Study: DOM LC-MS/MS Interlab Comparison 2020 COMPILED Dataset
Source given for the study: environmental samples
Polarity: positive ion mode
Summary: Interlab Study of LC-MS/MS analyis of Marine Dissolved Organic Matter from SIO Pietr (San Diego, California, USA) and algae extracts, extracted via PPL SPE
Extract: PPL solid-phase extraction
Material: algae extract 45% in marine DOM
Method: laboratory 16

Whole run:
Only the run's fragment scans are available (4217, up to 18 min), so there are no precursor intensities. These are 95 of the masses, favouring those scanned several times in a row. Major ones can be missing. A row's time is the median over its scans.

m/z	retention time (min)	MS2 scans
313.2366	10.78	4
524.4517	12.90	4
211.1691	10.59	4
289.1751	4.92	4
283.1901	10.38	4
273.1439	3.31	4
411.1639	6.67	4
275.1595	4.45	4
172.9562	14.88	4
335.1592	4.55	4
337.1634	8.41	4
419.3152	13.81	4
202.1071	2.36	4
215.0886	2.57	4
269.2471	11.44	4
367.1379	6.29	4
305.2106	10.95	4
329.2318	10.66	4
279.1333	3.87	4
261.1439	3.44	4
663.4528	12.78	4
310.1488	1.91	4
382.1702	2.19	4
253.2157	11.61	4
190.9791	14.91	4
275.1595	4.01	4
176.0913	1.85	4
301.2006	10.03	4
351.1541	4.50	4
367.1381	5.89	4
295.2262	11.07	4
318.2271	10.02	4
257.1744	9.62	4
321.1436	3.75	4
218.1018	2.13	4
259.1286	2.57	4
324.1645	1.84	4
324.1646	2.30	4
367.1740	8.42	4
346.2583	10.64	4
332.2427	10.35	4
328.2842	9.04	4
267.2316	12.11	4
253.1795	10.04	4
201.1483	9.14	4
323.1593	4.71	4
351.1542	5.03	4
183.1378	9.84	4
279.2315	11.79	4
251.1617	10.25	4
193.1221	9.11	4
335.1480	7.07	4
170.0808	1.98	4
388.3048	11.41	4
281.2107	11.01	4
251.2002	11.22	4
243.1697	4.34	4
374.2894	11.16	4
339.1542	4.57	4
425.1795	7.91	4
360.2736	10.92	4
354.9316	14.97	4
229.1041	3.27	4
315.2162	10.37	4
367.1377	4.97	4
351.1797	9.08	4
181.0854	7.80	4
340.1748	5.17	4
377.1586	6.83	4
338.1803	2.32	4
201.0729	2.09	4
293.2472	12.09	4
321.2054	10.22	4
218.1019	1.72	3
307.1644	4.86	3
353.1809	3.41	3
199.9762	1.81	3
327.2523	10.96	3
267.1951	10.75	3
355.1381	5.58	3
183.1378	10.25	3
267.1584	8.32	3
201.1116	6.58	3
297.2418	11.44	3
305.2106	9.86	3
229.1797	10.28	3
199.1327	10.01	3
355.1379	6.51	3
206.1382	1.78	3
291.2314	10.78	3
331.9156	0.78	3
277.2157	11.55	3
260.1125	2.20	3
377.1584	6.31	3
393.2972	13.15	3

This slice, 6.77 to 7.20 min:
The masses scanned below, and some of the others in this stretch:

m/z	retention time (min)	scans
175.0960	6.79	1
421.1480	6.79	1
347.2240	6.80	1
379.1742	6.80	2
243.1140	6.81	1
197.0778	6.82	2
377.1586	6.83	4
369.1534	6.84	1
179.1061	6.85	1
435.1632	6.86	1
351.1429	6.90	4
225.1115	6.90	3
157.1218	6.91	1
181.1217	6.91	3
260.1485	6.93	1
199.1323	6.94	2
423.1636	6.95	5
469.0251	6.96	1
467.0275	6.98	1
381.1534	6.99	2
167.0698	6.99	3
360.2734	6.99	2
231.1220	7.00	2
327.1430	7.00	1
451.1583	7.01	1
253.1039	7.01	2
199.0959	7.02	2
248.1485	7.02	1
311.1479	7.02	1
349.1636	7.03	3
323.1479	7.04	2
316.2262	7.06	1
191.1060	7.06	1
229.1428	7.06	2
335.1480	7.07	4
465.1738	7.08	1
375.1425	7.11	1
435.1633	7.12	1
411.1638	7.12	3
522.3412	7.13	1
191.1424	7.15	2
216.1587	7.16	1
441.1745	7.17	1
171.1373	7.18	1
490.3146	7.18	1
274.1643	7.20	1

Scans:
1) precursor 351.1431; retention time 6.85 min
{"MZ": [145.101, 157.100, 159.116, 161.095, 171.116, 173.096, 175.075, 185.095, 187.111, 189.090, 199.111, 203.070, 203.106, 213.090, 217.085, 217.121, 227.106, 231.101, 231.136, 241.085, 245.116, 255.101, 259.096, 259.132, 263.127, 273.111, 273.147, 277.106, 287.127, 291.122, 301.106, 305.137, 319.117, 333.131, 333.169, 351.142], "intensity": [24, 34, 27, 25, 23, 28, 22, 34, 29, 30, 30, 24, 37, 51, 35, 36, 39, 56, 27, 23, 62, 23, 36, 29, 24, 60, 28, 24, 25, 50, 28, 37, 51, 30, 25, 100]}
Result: Ion formula C18H23O7+; adduct and structure open. (p = 1.00).
Peak formulas, by exact mass:
- 145.101 C11H13+
- 157.100 C12H13+
- 159.116 C12H15+
- 161.095 C11H13O+
- 171.116 C13H15+
- 173.096 C12H13O+
- 175.075 C11H11O2+
- 185.095 C13H13O+
- 187.111 C13H15O+
- 189.090 C12H13O2+
- 199.111 C14H15O+
- 203.070 C12H11O3+
- 203.106 C13H15O2+
- 213.090 C14H13O2+
- 217.085 C13H13O3+
- 217.121 C14H17O2+
- 227.106 C15H15O2+
- 231.101 C14H15O3+
- 231.136 C15H19O2+
- 241.085 C15H13O3+
- 245.116 C15H17O3+
- 255.101 C16H15O3+
- 259.096 C15H15O4+
- 259.132 C16H19O3+
- 263.127 C15H19O4+
- 273.111 C16H17O4+
- 273.147 C17H21O3+
- 277.106 C15H17O5+
- 287.127 C17H19O4+
- 291.122 C16H19O5+
- 301.106 C17H17O5+
- 305.137 C17H21O5+
- 319.117 C17H19O6+
- 333.131 C18H21O6+
- 351.142 precursor

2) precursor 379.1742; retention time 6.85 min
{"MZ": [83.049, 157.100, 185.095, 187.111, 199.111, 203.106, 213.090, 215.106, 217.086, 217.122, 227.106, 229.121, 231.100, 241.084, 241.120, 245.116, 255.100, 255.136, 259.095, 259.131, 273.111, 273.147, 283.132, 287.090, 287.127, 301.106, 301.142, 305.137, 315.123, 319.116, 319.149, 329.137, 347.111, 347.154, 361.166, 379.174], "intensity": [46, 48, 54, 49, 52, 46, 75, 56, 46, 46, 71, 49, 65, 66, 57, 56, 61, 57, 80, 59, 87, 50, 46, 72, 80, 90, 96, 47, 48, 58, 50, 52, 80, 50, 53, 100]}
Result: C20H27O7+; most likely C20H26O7 as [M+H]+. No structure assigned. (p = 0.92).
Peak formulas, by exact mass:
- 83.049 C5H7O+
- 157.100 C12H13+
- 185.095 C13H13O+
- 187.111 C13H15O+
- 199.111 C14H15O+
- 203.106 C13H15O2+
- 213.090 C14H13O2+
- 215.106 C14H15O2+
- 217.086 C13H13O3+
- 217.122 C14H17O2+
- 227.106 C15H15O2+
- 229.121 C15H17O2+
- 231.100 C14H15O3+
- 245.116 C15H17O3+
- 259.095 C15H15O4+
- 259.131 C16H19O3+
- 273.111 C16H17O4+
- 273.147 C17H21O3+
- 283.132 C18H19O3+
- 287.127 C17H19O4+
- 301.106 C17H17O5+
- 301.142 C18H21O4+
- 305.137 C17H21O5+
- 319.116 C17H19O6+
- 329.137 C19H21O5+
- 379.174 precursor

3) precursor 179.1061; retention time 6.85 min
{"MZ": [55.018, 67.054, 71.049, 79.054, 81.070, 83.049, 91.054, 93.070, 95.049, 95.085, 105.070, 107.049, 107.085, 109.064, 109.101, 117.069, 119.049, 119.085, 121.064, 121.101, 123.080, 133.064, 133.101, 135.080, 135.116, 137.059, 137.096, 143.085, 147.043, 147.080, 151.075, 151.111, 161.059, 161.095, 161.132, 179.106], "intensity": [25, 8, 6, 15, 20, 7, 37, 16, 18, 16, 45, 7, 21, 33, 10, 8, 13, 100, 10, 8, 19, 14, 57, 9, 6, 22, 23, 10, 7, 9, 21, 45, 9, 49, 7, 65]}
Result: Ion formula C11H15O2+; adduct and structure open. (p = 1.00).
Peak formulas, by exact mass:
- 55.018 C3H3O+
- 67.054 C5H7+
- 71.049 C4H7O+
- 79.054 C6H7+
- 81.070 C6H9+
- 83.049 C5H7O+
- 91.054 C7H7+
- 93.070 C7H9+
- 95.049 C6H7O+
- 95.085 C7H11+
- 105.070 C8H9+
- 107.049 C7H7O+
- 107.085 C8H11+
- 109.064 C7H9O+
- 109.101 C8H13+
- 117.069 C9H9+
- 119.049 C8H7O+
- 119.085 C9H11+
- 121.064 C8H9O+
- 121.101 C9H13+
- 123.080 C8H11O+
- 133.064 C9H9O+
- 133.101 C10H13+
- 135.080 C9H11O+
- 135.116 C10H15+
- 137.059 C8H9O2+
- 137.096 C9H13O+
- 143.085 C11H11+
- 147.080 C10H11O+
- 151.075 C9H11O2+
- 151.111 C10H15O+
- 161.095 C11H13O+
- 179.106 precursor

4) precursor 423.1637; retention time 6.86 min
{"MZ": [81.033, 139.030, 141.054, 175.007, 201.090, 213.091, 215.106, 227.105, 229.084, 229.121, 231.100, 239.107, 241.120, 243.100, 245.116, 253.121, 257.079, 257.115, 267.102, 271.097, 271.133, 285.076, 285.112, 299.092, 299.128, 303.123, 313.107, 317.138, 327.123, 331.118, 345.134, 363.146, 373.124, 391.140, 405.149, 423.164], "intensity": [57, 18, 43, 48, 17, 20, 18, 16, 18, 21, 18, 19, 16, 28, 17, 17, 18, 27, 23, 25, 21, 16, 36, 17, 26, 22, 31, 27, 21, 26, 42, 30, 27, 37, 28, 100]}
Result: C21H27O9+; most likely C21H26O9 as [M+H]+. No structure assigned. (p = 0.91).
Peak formulas, by exact mass:
- 81.033 C5H5O+
- 141.054 C7H9O3+
- 201.090 C13H13O2+
- 213.091 C14H13O2+
- 215.106 C14H15O2+
- 227.105 C15H15O2+
- 229.084 C14H13O3+
- 229.121 C15H17O2+
- 239.107 C16H15O2+
- 243.100 C15H15O3+
- 245.116 C15H17O3+
- 253.121 C17H17O2+
- 271.133 C17H19O3+
- 285.112 C17H17O4+
- 299.128 C18H19O4+
- 303.123 C17H19O5+
- 313.107 C18H17O5+
- 317.138 C18H21O5+
- 327.123 C19H19O5+
- 331.118 C18H19O6+
- 423.164 precursor

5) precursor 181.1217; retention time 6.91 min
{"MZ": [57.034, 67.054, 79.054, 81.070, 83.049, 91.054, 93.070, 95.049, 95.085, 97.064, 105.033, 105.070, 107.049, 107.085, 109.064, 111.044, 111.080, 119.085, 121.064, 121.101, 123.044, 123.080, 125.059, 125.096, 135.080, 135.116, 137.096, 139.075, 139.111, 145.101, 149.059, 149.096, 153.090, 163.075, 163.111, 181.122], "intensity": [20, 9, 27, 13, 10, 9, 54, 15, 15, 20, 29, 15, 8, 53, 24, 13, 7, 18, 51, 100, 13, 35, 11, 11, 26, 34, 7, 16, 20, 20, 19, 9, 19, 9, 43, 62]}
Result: Ion formula C11H17O2+; adduct and structure open. (p = 1.00).
Peak formulas, by exact mass:
- 57.034 C3H5O+
- 67.054 C5H7+
- 79.054 C6H7+
- 81.070 C6H9+
- 83.049 C5H7O+
- 91.054 C7H7+
- 93.070 C7H9+
- 95.049 C6H7O+
- 95.085 C7H11+
- 97.064 C6H9O+
- 105.070 C8H9+
- 107.049 C7H7O+
- 107.085 C8H11+
- 109.064 C7H9O+
- 111.044 C6H7O2+
- 111.080 C7H11O+
- 119.085 C9H11+
- 121.064 C8H9O+
- 121.101 C9H13+
- 123.044 C7H7O2+
- 123.080 C8H11O+
- 125.059 C7H9O2+
- 125.096 C8H13O+
- 135.080 C9H11O+
- 135.116 C10H15+
- 137.096 C9H13O+
- 139.075 C8H11O2+
- 139.111 C9H15O+
- 145.101 C11H13+
- 149.096 C10H13O+
- 153.090 C9H13O2+
- 163.111 C11H15O+
- 181.122 precursor

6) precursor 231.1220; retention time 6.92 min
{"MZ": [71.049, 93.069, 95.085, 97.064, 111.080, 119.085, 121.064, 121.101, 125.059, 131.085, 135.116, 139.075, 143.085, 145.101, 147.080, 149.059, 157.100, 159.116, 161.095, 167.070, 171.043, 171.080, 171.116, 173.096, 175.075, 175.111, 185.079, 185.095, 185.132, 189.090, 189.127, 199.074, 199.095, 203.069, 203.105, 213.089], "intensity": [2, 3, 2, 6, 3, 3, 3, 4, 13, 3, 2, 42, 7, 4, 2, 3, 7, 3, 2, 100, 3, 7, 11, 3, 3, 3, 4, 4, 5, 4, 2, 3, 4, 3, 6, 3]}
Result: C11H19O5+; most likely C11H18O5 as [M+H]+. No structure assigned. (p = 0.93).
Peak formulas, by exact mass:
- 97.064 C6H9O+
- 121.101 C9H13+
- 125.059 C7H9O2+
- 139.075 C8H11O2+
- 167.070 C9H11O3+
- 185.079 C9H13O4+

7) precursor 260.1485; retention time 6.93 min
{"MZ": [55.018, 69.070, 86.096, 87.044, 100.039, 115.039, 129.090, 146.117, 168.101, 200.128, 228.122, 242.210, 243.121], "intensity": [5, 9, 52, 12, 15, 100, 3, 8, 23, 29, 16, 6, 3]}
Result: Ion formula C12H22NO5+; adduct and structure open. (p = 1.00). Likely class: Carboxylic acids and derivatives.
Peak formulas, by exact mass:
- 55.018 C3H3O+
- 69.070 C5H9+
- 86.096 C5H12N+
- 87.044 C4H7O2+
- 100.039 C4H6NO2+
- 115.039 C5H7O3+
- 146.117 C7H16NO2+
- 168.101 C9H14NO2+
- 200.128 C10H18NO3+
- 228.122 C11H18NO4+

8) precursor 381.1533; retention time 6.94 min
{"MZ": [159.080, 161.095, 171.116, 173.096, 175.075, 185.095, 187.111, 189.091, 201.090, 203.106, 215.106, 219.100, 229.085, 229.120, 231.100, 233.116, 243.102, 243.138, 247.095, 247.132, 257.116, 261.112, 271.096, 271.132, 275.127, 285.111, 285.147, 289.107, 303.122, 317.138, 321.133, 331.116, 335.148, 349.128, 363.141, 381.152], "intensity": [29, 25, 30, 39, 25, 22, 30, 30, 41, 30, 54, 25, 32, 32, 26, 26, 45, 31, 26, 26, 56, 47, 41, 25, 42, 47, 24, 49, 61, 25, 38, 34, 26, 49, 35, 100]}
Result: C19H25O8+; most likely C19H24O8 as [M+H]+. No structure assigned. (p = 0.88).
Peak formulas, by exact mass:
- 159.080 C11H11O+
- 161.095 C11H13O+
- 171.116 C13H15+
- 173.096 C12H13O+
- 175.075 C11H11O2+
- 185.095 C13H13O+
- 187.111 C13H15O+
- 189.091 C12H13O2+
- 201.090 C13H13O2+
- 203.106 C13H15O2+
- 215.106 C14H15O2+
- 219.100 C13H15O3+
- 229.085 C14H13O3+
- 231.100 C14H15O3+
- 233.116 C14H17O3+
- 243.102 C15H15O3+
- 243.138 C16H19O2+
- 247.132 C15H19O3+
- 257.116 C16H17O3+
- 261.112 C15H17O4+
- 271.096 C16H15O4+
- 271.132 C17H19O3+
- 275.127 C16H19O4+
- 285.111 C17H17O4+
- 285.147 C18H21O3+
- 289.107 C16H17O5+
- 303.122 C17H19O5+
- 317.138 C18H21O5+
- 321.133 C17H21O6+
- 331.116 C18H19O6+
- 335.148 C18H23O6+
- 349.128 C18H21O7+
- 381.152 precursor

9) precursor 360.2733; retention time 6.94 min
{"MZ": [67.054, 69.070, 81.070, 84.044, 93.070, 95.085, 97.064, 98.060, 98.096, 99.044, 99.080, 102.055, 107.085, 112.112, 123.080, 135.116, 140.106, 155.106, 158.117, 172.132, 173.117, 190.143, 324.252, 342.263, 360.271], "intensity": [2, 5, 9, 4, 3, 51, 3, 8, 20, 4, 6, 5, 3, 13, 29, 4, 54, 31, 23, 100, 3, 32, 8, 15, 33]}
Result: Ion formula C19H38NO5+; adduct and structure open. (p = 1.00).
Peak formulas, by exact mass:
- 69.070 C5H9+
- 81.070 C6H9+
- 84.044 C4H6NO+
- 95.085 C7H11+
- 98.060 C5H8NO+
- 98.096 C6H12N+
- 99.080 C6H11O+
- 102.055 C4H8NO2+
- 112.112 C7H14N+
- 123.080 C8H11O+
- 140.106 C8H14NO+
- 155.106 C9H15O2+
- 158.117 C8H16NO2+
- 172.132 C9H18NO2+
- 190.143 C9H20NO3+
- 324.252 C19H34NO3+
- 342.263 C19H36NO4+
- 360.271 precursor

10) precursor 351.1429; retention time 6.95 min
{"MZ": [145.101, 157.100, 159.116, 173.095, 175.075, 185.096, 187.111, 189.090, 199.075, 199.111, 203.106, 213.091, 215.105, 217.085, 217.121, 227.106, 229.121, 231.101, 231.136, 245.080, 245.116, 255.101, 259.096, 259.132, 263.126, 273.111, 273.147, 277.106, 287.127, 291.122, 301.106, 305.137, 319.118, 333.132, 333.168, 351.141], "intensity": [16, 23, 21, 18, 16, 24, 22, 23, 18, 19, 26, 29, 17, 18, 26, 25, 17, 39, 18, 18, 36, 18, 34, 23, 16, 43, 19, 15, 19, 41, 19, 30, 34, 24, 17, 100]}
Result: C18H23O7+; most likely C18H22O7 as [M+H]+. No structure assigned. (p = 0.90).
Peak formulas, by exact mass:
- 145.101 C11H13+
- 157.100 C12H13+
- 159.116 C12H15+
- 173.095 C12H13O+
- 175.075 C11H11O2+
- 185.096 C13H13O+
- 187.111 C13H15O+
- 189.090 C12H13O2+
- 199.075 C13H11O2+
- 199.111 C14H15O+
- 203.106 C13H15O2+
- 213.091 C14H13O2+
- 217.085 C13H13O3+
- 217.121 C14H17O2+
- 227.106 C15H15O2+
- 229.121 C15H17O2+
- 231.101 C14H15O3+
- 231.136 C15H19O2+
- 245.080 C14H13O4+
- 245.116 C15H17O3+
- 255.101 C16H15O3+
- 259.096 C15H15O4+
- 259.132 C16H19O3+
- 263.126 C15H19O4+
- 273.111 C16H17O4+
- 273.147 C17H21O3+
- 277.106 C15H17O5+
- 287.127 C17H19O4+
- 291.122 C16H19O5+
- 301.106 C17H17O5+
- 305.137 C17H21O5+
- 319.118 C17H19O6+
- 333.132 C18H21O6+
- 351.141 precursor

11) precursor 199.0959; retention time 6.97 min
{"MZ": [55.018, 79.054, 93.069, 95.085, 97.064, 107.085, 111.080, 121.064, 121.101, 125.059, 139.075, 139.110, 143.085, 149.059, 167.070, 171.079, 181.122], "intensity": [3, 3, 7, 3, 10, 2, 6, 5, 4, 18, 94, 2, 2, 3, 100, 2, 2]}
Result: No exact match. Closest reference: 2,6-Dimethoxy-4-methylphenol, COc1cc(C)cc(OC)c1O ([M+H]+ 169.0859), shifted by +30.0106 (+CH2O). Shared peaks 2, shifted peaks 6. Formula C10H14O4, [M+H]+. Treat the relationship as a lead only.
Peak formulas, by exact mass:
- 79.054 C6H7+
- 97.064 C6H9O+
- 111.080 C7H11O+
- 121.064 C8H9O+
- 125.059 C7H9O2+
- 139.075 C8H11O2+
- 167.070 C9H11O3+

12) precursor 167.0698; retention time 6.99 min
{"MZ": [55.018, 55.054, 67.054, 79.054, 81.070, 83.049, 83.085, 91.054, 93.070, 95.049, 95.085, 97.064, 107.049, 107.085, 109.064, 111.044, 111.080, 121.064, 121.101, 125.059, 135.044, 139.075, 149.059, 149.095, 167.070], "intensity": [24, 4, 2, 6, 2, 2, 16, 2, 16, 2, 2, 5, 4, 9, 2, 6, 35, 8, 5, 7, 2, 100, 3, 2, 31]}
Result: Ion formula C9H11O3+; adduct and structure open. (p = 1.00).
Peak formulas, by exact mass:
- 55.018 C3H3O+
- 55.054 C4H7+
- 79.054 C6H7+
- 83.085 C6H11+
- 93.070 C7H9+
- 97.064 C6H9O+
- 107.049 C7H7O+
- 111.044 C6H7O2+
- 111.080 C7H11O+
- 121.064 C8H9O+
- 125.059 C7H9O2+
- 139.075 C8H11O2+
- 167.070 precursor

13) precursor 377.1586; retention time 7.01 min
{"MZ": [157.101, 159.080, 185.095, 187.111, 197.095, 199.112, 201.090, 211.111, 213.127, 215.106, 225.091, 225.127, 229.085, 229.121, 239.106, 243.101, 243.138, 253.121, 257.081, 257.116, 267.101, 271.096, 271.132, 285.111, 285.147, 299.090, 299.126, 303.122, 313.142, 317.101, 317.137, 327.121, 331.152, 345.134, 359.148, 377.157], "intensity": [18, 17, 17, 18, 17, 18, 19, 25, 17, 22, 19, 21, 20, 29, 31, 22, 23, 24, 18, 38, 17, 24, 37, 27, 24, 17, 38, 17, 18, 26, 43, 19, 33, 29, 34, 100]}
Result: Ion formula C20H25O7+; adduct and structure open. (p = 1.00).
Peak formulas, by exact mass:
- 157.101 C12H13+
- 159.080 C11H11O+
- 185.095 C13H13O+
- 187.111 C13H15O+
- 197.095 C14H13O+
- 199.112 C14H15O+
- 201.090 C13H13O2+
- 211.111 C15H15O+
- 213.127 C15H17O+
- 215.106 C14H15O2+
- 225.091 C15H13O2+
- 225.127 C16H17O+
- 229.085 C14H13O3+
- 229.121 C15H17O2+
- 239.106 C16H15O2+
- 243.101 C15H15O3+
- 243.138 C16H19O2+
- 253.121 C17H17O2+
- 257.081 C15H13O4+
- 257.116 C16H17O3+
- 267.101 C17H15O3+
- 271.096 C16H15O4+
- 271.132 C17H19O3+
- 285.111 C17H17O4+
- 285.147 C18H21O3+
- 299.090 C17H15O5+
- 299.126 C18H19O4+
- 303.122 C17H19O5+
- 313.142 C19H21O4+
- 317.101 C17H17O6+
- 317.137 C18H21O5+
- 327.121 C19H19O5+
- 331.152 C19H23O5+
- 345.134 C19H21O6+
- 359.148 C20H23O6+
- 377.157 precursor

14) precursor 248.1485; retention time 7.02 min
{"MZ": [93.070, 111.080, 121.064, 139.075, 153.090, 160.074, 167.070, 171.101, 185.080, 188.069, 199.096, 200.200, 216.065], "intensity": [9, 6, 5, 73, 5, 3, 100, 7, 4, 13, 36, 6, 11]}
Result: Comes out with scan 6, and the two masses fit one molecule, C11H18O5, as [M+H]+ there and [M+NH4]+ here. That would make the ion C11H22NO5+.
Peak formulas, by exact mass:
- 93.070 C7H9+
- 111.080 C7H11O+
- 121.064 C8H9O+
- 139.075 C8H11O2+
- 153.090 C9H13O2+
- 167.070 C9H11O3+
- 171.101 C9H15O3+
- 199.096 C10H15O4+

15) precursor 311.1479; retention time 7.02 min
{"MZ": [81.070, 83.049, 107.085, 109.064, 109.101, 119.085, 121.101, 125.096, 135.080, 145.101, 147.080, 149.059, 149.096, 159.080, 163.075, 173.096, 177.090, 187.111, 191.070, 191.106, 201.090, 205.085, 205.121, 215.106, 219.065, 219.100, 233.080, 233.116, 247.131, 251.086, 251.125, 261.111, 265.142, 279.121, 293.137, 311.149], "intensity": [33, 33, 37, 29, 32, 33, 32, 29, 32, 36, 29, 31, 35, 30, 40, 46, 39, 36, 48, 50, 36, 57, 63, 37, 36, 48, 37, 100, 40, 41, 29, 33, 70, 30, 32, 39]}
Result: C16H23O6+; most likely C16H22O6 as [M+H]+. No structure assigned. (p = 0.93).
Peak formulas, by exact mass:
- 81.070 C6H9+
- 83.049 C5H7O+
- 107.085 C8H11+
- 109.064 C7H9O+
- 109.101 C8H13+
- 119.085 C9H11+
- 121.101 C9H13+
- 125.096 C8H13O+
- 135.080 C9H11O+
- 145.101 C11H13+
- 147.080 C10H11O+
- 149.059 C9H9O2+
- 149.096 C10H13O+
- 159.080 C11H11O+
- 163.075 C10H11O2+
- 173.096 C12H13O+
- 177.090 C11H13O2+
- 187.111 C13H15O+
- 191.070 C11H11O3+
- 191.106 C12H15O2+
- 201.090 C13H13O2+
- 205.085 C12H13O3+
- 205.121 C13H17O2+
- 215.106 C14H15O2+
- 219.100 C13H15O3+
- 233.080 C13H13O4+
- 233.116 C14H17O3+
- 261.111 C15H17O4+
- 265.142 C15H21O4+
- 311.149 precursor

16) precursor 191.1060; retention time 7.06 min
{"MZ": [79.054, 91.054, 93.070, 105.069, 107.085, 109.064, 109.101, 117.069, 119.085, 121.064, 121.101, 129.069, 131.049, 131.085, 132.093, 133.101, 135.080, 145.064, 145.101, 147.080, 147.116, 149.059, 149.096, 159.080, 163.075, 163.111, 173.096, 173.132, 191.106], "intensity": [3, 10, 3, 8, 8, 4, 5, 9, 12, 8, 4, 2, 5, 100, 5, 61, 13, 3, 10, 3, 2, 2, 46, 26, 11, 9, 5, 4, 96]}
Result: Ion formula C12H15O2+; adduct and structure open. (p = 1.00).
Peak formulas, by exact mass:
- 91.054 C7H7+
- 105.069 C8H9+
- 107.085 C8H11+
- 109.064 C7H9O+
- 109.101 C8H13+
- 117.069 C9H9+
- 119.085 C9H11+
- 121.064 C8H9O+
- 131.049 C9H7O+
- 131.085 C10H11+
- 133.101 C10H13+
- 135.080 C9H11O+
- 145.101 C11H13+
- 149.096 C10H13O+
- 159.080 C11H11O+
- 163.075 C10H11O2+
- 163.111 C11H15O+
- 173.096 C12H13O+
- 191.106 precursor

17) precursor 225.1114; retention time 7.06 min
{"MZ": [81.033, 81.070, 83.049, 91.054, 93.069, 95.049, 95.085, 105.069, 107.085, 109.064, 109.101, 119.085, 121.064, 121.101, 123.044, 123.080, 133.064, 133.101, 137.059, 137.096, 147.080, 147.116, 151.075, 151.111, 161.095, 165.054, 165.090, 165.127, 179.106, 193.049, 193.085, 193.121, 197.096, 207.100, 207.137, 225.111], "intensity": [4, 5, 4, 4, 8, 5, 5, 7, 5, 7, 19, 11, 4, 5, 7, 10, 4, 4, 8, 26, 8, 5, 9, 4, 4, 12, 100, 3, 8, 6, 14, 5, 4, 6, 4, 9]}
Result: C12H17O4+; most likely C12H16O4 as [M+H]+. No structure assigned. (p = 0.91).
Chance of each structure for C12H16O4 [M+H]+:
- COC(=O)C12CCC(C)(C(=O)C1=O)C2(C)C 25%
- CC(=O)OC1CC2C(=O)C(=O)C1(C)C2(C)C 25%
- methyl 5-methyl-2,6-dioxobicyclo[3.3.1]nonane-1-carboxylate, COC(=O)C12CCC(=O)C(C)(CCC1=O)C2 12%
- C=C(C)C1(C(=O)OC)CCC(=O)C(C)C1=O 9%
- not listed 29%
Peak formulas, by exact mass:
- 81.033 C5H5O+
- 81.070 C6H9+
- 91.054 C7H7+
- 93.069 C7H9+
- 95.049 C6H7O+
- 95.085 C7H11+
- 105.069 C8H9+
- 107.085 C8H11+
- 109.064 C7H9O+
- 109.101 C8H13+
- 119.085 C9H11+
- 121.064 C8H9O+
- 121.101 C9H13+
- 123.044 C7H7O2+
- 123.080 C8H11O+
- 133.101 C10H13+
- 137.059 C8H9O2+
- 137.096 C9H13O+
- 147.080 C10H11O+
- 147.116 C11H15+
- 151.075 C9H11O2+
- 165.054 C9H9O3+
- 165.090 C10H13O2+
- 179.106 C11H15O2+
- 193.085 C11H13O3+
- 207.100 C12H15O3+
- 225.111 precursor

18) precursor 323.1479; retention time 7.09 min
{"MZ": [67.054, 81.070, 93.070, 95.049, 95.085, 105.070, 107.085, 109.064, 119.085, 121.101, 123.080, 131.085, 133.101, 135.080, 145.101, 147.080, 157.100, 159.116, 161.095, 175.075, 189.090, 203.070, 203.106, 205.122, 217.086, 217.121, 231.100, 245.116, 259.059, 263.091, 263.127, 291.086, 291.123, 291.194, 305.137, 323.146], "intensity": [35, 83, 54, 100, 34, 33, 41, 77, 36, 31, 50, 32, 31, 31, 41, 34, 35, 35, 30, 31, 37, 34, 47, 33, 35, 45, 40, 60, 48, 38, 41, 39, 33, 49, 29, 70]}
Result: Ion formula C17H23O6+; adduct and structure open. (p = 1.00).
Peak formulas, by exact mass:
- 67.054 C5H7+
- 81.070 C6H9+
- 93.070 C7H9+
- 95.049 C6H7O+
- 95.085 C7H11+
- 105.070 C8H9+
- 107.085 C8H11+
- 109.064 C7H9O+
- 119.085 C9H11+
- 121.101 C9H13+
- 123.080 C8H11O+
- 131.085 C10H11+
- 133.101 C10H13+
- 135.080 C9H11O+
- 145.101 C11H13+
- 147.080 C10H11O+
- 157.100 C12H13+
- 159.116 C12H15+
- 161.095 C11H13O+
- 175.075 C11H11O2+
- 189.090 C12H13O2+
- 203.070 C12H11O3+
- 203.106 C13H15O2+
- 205.122 C13H17O2+
- 217.086 C13H13O3+
- 217.121 C14H17O2+
- 231.100 C14H15O3+
- 245.116 C15H17O3+
- 263.091 C14H15O5+
- 263.127 C15H19O4+
- 291.123 C16H19O5+
- 305.137 C17H21O5+
- 323.146 precursor

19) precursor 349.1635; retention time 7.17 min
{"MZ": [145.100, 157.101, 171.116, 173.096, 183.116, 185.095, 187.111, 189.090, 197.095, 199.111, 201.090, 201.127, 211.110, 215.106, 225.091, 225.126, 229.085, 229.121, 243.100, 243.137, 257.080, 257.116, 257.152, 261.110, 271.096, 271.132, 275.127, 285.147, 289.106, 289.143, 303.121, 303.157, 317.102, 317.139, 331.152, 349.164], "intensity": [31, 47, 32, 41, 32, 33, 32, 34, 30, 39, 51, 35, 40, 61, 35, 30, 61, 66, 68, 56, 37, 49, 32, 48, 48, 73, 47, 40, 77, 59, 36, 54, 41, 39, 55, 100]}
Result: C19H25O6+; most likely C19H24O6 as [M+H]+. No structure assigned. (p = 0.70).
Peak formulas, by exact mass:
- 145.100 C11H13+
- 157.101 C12H13+
- 171.116 C13H15+
- 173.096 C12H13O+
- 183.116 C14H15+
- 185.095 C13H13O+
- 187.111 C13H15O+
- 189.090 C12H13O2+
- 197.095 C14H13O+
- 199.111 C14H15O+
- 201.090 C13H13O2+
- 201.127 C14H17O+
- 211.110 C15H15O+
- 215.106 C14H15O2+
- 225.126 C16H17O+
- 229.085 C14H13O3+
- 229.121 C15H17O2+
- 243.100 C15H15O3+
- 243.137 C16H19O2+
- 257.116 C16H17O3+
- 257.152 C17H21O2+
- 271.096 C16H15O4+
- 271.132 C17H19O3+
- 275.127 C16H19O4+
- 285.147 C18H21O3+
- 289.106 C16H17O5+
- 289.143 C17H21O4+
- 303.121 C17H19O5+
- 303.157 C18H23O4+
- 317.139 C18H21O5+
- 331.152 C19H23O5+
- 349.164 precursor

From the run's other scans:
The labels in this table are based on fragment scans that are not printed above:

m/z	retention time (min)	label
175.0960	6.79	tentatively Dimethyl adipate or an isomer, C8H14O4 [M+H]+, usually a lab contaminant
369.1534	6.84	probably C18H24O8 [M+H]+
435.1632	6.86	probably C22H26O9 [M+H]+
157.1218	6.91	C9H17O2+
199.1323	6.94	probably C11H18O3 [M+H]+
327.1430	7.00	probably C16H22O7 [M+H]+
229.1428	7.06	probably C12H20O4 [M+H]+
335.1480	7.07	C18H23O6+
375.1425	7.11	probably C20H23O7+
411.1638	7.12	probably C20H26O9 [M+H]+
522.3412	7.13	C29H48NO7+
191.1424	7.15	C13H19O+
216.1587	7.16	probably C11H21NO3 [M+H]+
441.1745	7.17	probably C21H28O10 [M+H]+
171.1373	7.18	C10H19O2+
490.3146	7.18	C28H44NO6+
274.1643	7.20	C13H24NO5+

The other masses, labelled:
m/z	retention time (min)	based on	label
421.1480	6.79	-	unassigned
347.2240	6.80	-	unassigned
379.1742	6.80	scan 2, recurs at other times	probably C20H26O7 [M+H]+ (perhaps background, or a peak's tail)
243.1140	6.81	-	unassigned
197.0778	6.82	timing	probably [M+Na]+ of the molecule that gives 175.0960 (tentatively Dimethyl adipate or an isomer), usually a lab contaminant
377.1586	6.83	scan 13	C20H25O7+
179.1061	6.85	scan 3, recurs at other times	C11H15O2+ (perhaps background, or a peak's tail)
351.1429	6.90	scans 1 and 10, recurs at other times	probably C18H22O7 [M+H]+ (perhaps background, or a peak's tail)
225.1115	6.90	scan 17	probably C12H16O4 [M+H]+
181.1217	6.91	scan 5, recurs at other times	C11H17O2+ (perhaps background, or a peak's tail)
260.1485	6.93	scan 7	C12H22NO5+
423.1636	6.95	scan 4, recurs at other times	probably C21H26O9 [M+H]+ (perhaps background, or a peak's tail)
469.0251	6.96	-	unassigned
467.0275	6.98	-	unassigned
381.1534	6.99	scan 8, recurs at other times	probably C19H24O8 [M+H]+ (perhaps background, or a peak's tail)
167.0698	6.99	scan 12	C9H11O3+
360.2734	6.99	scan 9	C19H38NO5+
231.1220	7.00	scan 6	probably C11H18O5 [M+H]+
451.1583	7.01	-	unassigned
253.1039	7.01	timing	probably [M+Na]+ of the molecule that gives 231.1220 (C11H18O5)
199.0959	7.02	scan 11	probably C10H14O4 [M+H]+
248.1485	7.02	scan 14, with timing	probably [M+NH4]+ of the molecule that gives 231.1220 (C11H18O5)
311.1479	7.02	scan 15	probably C16H22O6 [M+H]+
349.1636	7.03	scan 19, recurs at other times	probably C19H24O6 [M+H]+ (perhaps background, or a peak's tail)
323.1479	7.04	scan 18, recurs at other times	C17H23O6+ (perhaps background, or a peak's tail)
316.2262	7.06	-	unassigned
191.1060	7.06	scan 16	C12H15O2+
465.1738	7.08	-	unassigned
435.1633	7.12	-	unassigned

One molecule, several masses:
- At 6.79 min, 2 masses probably come from one molecule, tentatively Dimethyl adipate or an isomer (C8H14O4), usually a lab contaminant: 175.0960 [M+H]+ and 197.0778 [M+Na]+.
- At 7.00 min, 3 masses probably come from one molecule, C11H18O5: 231.1220 [M+H]+, 253.1039 [M+Na]+ and 248.1485 [M+NH4]+.